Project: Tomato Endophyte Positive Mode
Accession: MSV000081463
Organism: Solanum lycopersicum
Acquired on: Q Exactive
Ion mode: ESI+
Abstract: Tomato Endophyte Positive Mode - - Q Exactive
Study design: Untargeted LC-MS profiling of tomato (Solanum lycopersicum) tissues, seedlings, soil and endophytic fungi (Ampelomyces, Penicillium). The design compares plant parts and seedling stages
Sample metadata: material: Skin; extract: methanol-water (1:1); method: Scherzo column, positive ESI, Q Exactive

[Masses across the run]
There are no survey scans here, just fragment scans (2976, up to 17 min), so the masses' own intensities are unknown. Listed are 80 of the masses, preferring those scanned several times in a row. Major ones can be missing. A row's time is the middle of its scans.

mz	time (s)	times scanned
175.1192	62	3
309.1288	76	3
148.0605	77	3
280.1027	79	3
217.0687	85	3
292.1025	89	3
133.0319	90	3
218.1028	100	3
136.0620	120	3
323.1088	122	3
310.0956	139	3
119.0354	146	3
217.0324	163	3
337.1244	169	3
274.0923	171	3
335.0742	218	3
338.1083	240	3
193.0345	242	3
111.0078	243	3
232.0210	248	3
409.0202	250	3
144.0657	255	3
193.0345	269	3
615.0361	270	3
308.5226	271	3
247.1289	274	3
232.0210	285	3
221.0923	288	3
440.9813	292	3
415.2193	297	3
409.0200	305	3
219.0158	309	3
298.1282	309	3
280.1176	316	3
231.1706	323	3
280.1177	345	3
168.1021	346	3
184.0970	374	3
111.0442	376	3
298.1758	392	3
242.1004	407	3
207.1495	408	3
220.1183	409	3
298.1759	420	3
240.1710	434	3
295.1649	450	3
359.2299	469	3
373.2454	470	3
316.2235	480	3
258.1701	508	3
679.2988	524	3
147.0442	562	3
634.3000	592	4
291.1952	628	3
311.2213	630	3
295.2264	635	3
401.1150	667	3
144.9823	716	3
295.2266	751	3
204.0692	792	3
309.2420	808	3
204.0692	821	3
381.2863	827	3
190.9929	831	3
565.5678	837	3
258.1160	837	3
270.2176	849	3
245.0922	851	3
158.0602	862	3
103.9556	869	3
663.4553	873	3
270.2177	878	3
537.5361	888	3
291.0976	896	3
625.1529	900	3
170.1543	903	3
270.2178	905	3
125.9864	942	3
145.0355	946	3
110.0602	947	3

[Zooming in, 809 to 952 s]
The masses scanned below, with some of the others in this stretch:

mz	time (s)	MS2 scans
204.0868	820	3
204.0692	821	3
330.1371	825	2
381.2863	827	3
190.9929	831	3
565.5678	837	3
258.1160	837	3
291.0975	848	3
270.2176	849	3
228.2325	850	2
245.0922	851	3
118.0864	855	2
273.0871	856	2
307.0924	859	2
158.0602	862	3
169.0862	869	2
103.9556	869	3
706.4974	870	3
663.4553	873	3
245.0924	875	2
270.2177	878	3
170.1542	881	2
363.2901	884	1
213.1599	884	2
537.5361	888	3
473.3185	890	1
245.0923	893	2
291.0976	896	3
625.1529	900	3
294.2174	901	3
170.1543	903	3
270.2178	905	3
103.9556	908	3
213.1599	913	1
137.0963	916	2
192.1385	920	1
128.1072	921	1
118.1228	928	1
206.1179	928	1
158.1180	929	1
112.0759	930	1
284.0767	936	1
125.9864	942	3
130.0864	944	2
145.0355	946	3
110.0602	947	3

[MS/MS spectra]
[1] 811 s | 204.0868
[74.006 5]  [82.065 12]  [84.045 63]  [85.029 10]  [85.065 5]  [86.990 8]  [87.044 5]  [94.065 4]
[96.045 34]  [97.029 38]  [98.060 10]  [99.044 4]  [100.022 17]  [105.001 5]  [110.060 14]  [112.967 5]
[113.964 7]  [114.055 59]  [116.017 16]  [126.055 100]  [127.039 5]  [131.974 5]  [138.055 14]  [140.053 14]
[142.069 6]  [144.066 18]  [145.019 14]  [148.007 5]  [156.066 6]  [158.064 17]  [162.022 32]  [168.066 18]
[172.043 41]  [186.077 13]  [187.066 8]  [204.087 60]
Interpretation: Ion formula C8H14NO5+; adduct and structure open.
Assigned peaks: m/z 204.087 C8H14NO5+ precursor | m/z 186.077 C8H12NO4+ loss of H2O | m/z 168.066 C8H10NO3+ loss of 2 H2O | m/z 156.066 C7H10NO3+ loss of CH4O2 | m/z 144.066 C6H10NO3+ loss of C2H4O2 | m/z 138.055 C7H8NO2+ | m/z 127.039 C6H7O3+ loss of C2H7NO2 | m/z 126.055 C6H8NO2+ loss of C2H6O3 | m/z 114.055 C5H8NO2+ loss of C3H6O3 | m/z 110.060 C6H8NO+ loss of C2H6O4 | m/z 99.044 C5H7O2+ | m/z 98.060 C5H8NO+ | m/z 97.029 C5H5O2+ | m/z 96.045 C5H6NO+ | m/z 94.065 C6H8N+ | m/z 87.044 C4H7O2+ | m/z 85.065 C5H9O+ | m/z 85.029 C4H5O2+ | m/z 84.045 C4H6NO+ | m/z 82.065 C5H8N+
Chance of each structure: CC1=NC2C(O1)OC(CO)C(O)C2O as [M+H]+, p=0.20 | N-acetylglucosamine, CC(=O)NC1C(O)OC(CO)C(O)C1O as [M+H-H2O]+, p=0.05 | not listed, p=0.75

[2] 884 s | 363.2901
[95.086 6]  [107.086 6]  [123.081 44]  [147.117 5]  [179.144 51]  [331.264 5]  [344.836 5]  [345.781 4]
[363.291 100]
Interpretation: Ion formula C23H39O3+; adduct and structure open. This scan alone may not settle the call.
Assigned peaks: m/z 363.291 C23H39O3+ precursor | m/z 331.264 C22H35O2+ loss of CH4O | m/z 179.144 C12H19O+ | m/z 147.117 C11H15+ | m/z 123.081 C8H11O+ | m/z 107.086 C8H11+ | m/z 95.086 C7H11+

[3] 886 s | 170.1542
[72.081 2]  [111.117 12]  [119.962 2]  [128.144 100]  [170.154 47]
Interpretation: C10H20NO+; most likely C10H19NO as [M+H]+. No structure assigned.
Assigned peaks: m/z 170.154 C10H20NO+ precursor | m/z 128.144 C8H18N+ loss of C2H2O | m/z 111.117 C8H15+ loss of C2H5NO

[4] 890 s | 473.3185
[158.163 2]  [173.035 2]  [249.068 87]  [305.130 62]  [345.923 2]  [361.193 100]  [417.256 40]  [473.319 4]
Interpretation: C29H46O3P+; most likely C29H45O3P as [M+H]+. No structure assigned. Class: Benzene and substituted derivatives.
Assigned peaks: m/z 473.319 C29H46O3P+ precursor | m/z 417.256 C25H38O3P+ loss of C4H8 | m/z 361.193 C21H30O3P+ | m/z 305.130 C17H22O3P+ | m/z 249.068 C13H14O3P+
Chance of each structure for C29H45O3P [M+H]+: CC(C)(C)c1ccc(OP(C)(=O)Oc2ccc(C(C)(C)C)cc2C(C)(C)C)c(C(C)(C)C)c1, p=0.25 | bis(2,4-ditert-butylphenyl) methyl phosphite, COP(Oc1ccc(C(C)(C)C)cc1C(C)(C)C)Oc1ccc(C(C)(C)C)cc1C(C)(C)C, p=0.14 | Cc1cc(C(C)(C)C)c(OP(O)Oc2ccc(C(C)(C)C)cc2C(C)(C)C)c(C(C)(C)C)c1, p=0.11 | not listed, p=0.50

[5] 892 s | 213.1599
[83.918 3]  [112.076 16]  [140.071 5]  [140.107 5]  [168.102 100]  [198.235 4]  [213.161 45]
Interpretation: C11H21N2O2+; most likely C11H20N2O2 as [M+H]+. No structure assigned.
Assigned peaks: m/z 213.161 C11H21N2O2+ precursor | m/z 168.102 C9H14NO2+ loss of C2H7N | m/z 140.107 C8H14NO+ loss of C3H7NO | m/z 140.071 C7H10NO2+ loss of C4H11N | m/z 112.076 C6H10NO+

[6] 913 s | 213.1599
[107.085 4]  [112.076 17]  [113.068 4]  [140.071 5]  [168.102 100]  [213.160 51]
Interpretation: C11H21N2O2+; most likely C11H20N2O2 as [M+H]+. No structure assigned.
Assigned peaks: m/z 213.160 C11H21N2O2+ precursor | m/z 168.102 C9H14NO2+ loss of C2H7N | m/z 140.071 C7H10NO2+ loss of C4H11N | m/z 112.076 C6H10NO+ | m/z 107.085 C8H11+

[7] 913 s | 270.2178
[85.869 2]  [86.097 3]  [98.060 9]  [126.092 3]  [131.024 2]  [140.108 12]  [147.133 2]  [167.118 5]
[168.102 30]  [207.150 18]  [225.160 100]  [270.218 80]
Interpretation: C14H28N3O2+; most likely C14H27N3O2 as [M+H]+. No structure assigned.
Assigned peaks: m/z 270.218 C14H28N3O2+ precursor | m/z 225.160 C12H21N2O2+ loss of C2H7N | m/z 207.150 C12H19N2O+ | m/z 168.102 C9H14NO2+ | m/z 167.118 C9H15N2O+ | m/z 140.108 C8H14NO+ | m/z 98.060 C5H8NO+

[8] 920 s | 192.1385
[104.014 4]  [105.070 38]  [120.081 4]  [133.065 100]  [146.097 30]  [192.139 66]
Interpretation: Ion formula C12H18NO+; adduct and structure open.
Assigned peaks: m/z 192.139 C12H18NO+ precursor | m/z 146.097 C10H12N+ loss of C2H6O | m/z 133.065 C9H9O+ loss of C3H9N | m/z 105.070 C8H9+ loss of C4H9NO

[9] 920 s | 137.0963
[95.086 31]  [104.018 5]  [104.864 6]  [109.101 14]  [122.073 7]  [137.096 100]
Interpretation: Ion formula C9H13O+; adduct and structure open.
Assigned peaks: m/z 137.096 C9H13O+ precursor | m/z 122.073 C8H10O+• | m/z 109.101 C8H13+ loss of CO | m/z 95.086 C7H11+ loss of C2H2O
Chance of each structure for C9H12O [M+H]+: 2-prop-1-en-2-ylcyclohex-3-en-1-one, C=C(C)C1C=CCCC1=O, p=0.24 | 3-oxatetracyclo[3.3.2.02,4.06,8]decane, C1C2C1C1CCC2C2OC12, p=0.05 | 1,3-dimethylbicyclo[3.2.0]hept-3-en-6-one, CC1=CC2C(=O)CC2(C)C1, p=0.03 | 3-cyclohexa-1,3-dien-1-ylpropanal, O=CCCC1=CC=CCC1, p=0.03 | not listed, p=0.65

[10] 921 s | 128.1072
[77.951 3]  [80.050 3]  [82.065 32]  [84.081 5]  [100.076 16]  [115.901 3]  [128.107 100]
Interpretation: Ion formula C7H14NO+; adduct and structure open.
Assigned peaks: m/z 128.107 C7H14NO+ precursor | m/z 100.076 C5H10NO+ loss of C2H4 | m/z 84.081 C5H10N+ loss of C2H4O | m/z 82.065 C5H8N+ loss of C2H6O | m/z 80.050 C5H6N+

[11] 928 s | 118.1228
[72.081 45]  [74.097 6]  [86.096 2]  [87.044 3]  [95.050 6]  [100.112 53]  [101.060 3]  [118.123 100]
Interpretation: N,N-Diethylethanolamine, CCN(CC)CCO; C6H15NO, [M+H]+. No standard was run. Class: Organonitrogen compounds.
Assigned peaks: m/z 118.123 C6H16NO+ precursor | m/z 100.112 C6H14N+ loss of H2O | m/z 74.097 C4H12N+ loss of C2H4O | m/z 72.081 C4H10N+ loss of C2H6O
Chance of each structure for C6H15NO [M+H]+: N,N-Diethylethanolamine, CCN(CC)CCO, p=0.96 | not listed, p=0.04

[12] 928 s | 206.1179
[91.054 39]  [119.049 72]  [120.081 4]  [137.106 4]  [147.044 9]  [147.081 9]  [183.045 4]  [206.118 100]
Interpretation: Ion formula C12H16NO2+; adduct and structure open.
Assigned peaks: m/z 206.118 C12H16NO2+ precursor | m/z 147.081 C10H11O+ loss of C2H5NO | m/z 147.044 C9H7O2+ loss of C3H9N | m/z 120.081 C8H10N+ loss of C4H6O2 | m/z 119.049 C8H7O+ loss of C4H9NO | m/z 91.054 C7H7+

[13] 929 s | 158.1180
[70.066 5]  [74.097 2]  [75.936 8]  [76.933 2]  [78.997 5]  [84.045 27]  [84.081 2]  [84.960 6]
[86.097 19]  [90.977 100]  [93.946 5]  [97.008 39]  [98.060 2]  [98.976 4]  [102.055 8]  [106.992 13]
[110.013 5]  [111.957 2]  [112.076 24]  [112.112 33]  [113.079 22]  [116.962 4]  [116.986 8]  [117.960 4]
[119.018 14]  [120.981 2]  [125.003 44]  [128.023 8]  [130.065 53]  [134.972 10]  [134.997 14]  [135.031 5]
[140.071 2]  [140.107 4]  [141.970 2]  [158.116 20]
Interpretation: Ion formula C8H16NO2+; adduct and structure open.

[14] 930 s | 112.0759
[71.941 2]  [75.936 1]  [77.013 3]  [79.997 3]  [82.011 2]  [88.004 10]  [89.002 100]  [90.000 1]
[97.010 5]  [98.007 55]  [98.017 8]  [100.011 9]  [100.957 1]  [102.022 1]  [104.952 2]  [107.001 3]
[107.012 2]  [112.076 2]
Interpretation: Ion formula probably C6H10NO+. May be an in-source fragment. Much of the strong signal is not assigned to this ion.

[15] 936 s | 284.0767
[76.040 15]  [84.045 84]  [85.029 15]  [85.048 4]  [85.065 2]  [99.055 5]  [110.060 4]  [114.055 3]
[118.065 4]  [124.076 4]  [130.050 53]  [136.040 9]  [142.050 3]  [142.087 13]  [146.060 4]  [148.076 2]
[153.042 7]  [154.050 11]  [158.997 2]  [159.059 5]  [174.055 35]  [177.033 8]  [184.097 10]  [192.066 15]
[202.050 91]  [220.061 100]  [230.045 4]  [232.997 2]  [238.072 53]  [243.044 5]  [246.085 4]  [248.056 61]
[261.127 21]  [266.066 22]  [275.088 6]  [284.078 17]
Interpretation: C12H14NO7+; most likely C12H13NO7 as [M+H]+. No structure assigned. Class: Carboxylic acids and derivatives.
Assigned peaks: m/z 284.078 C12H14NO7+ precursor | m/z 266.066 C12H12NO6+ loss of H2O | m/z 248.056 C12H10NO5+ loss of 2 H2O | m/z 238.072 C11H12NO5+ loss of CH2O2 | m/z 220.061 C11H10NO4+ loss of CH2O2 + H2O | m/z 202.050 C11H8NO3+ | m/z 192.066 C10H10NO3+ loss of C2H4O4 | m/z 184.097 C9H14NO3+ loss of C3O4 | m/z 174.055 C10H8NO2+ | m/z 154.050 C7H8NO3+ | m/z 146.060 C9H8NO+ | m/z 136.040 C7H6NO2+ | m/z 130.050 C5H8NO3+ | m/z 124.076 C7H10NO+ | m/z 118.065 C8H8N+ | m/z 110.060 C6H8NO+ | m/z 85.029 C4H5O2+ | m/z 84.045 C4H6NO+ | m/z 76.040 C2H6NO2+
Chance of each structure for C12H13NO7 [M+H]+: O=C(O)CCC(Nc1cc(C(=O)O)ccc1O)C(=O)O, p=0.21 | O=C(O)CCC(Nc1c(O)cccc1C(=O)O)C(=O)O, p=0.04 | not listed, p=0.75

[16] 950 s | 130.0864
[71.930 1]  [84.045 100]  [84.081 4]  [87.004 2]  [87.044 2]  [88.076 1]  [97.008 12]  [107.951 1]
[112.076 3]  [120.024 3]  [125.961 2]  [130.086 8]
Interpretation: Ion formula C6H12NO2+; adduct and structure open.
Assigned peaks: m/z 130.086 C6H12NO2+ precursor | m/z 84.045 C4H6NO+ loss of C2H6O

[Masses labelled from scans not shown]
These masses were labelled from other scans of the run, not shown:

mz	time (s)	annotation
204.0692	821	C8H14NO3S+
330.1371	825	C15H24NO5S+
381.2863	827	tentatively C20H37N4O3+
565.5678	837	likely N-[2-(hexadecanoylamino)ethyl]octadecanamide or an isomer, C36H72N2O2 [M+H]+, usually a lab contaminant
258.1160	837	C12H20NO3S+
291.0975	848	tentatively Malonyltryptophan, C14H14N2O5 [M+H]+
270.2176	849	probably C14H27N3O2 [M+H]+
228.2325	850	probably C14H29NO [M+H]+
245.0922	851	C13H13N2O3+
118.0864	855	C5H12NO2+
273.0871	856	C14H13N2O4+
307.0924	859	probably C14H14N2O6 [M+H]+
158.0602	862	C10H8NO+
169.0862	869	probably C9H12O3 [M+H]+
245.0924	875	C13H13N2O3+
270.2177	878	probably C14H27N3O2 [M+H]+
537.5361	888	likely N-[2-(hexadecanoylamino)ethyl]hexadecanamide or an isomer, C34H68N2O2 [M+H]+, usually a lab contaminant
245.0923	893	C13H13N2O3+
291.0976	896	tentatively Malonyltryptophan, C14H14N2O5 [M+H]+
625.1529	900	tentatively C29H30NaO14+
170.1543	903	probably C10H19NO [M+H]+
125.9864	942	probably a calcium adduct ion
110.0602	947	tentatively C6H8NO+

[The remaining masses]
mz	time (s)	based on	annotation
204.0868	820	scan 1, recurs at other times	C8H14NO5+ (perhaps background, or a peak's tail)
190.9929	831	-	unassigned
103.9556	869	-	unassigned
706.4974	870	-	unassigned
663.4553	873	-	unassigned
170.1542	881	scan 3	probably C10H19NO [M+H]+
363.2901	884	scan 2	probably C23H39O3+
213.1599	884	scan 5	probably C11H20N2O2 [M+H]+
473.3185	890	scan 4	probably C29H45O3P [M+H]+
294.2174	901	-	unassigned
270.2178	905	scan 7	probably C14H27N3O2 [M+H]+
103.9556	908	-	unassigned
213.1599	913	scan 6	probably C11H20N2O2 [M+H]+
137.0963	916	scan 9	C9H13O+
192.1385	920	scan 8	C12H18NO+
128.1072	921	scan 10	C7H14NO+
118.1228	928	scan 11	N,N-Diethylethanolamine, C6H15NO [M+H]+, usually a lab contaminant
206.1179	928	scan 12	C12H16NO2+
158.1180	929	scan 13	probably C8H16NO2+
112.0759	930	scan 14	tentatively C6H10NO+ (the spectrum may be mixed)
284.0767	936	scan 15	probably C12H13NO7 [M+H]+
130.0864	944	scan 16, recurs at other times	C6H12NO2+ (perhaps background, or a peak's tail)
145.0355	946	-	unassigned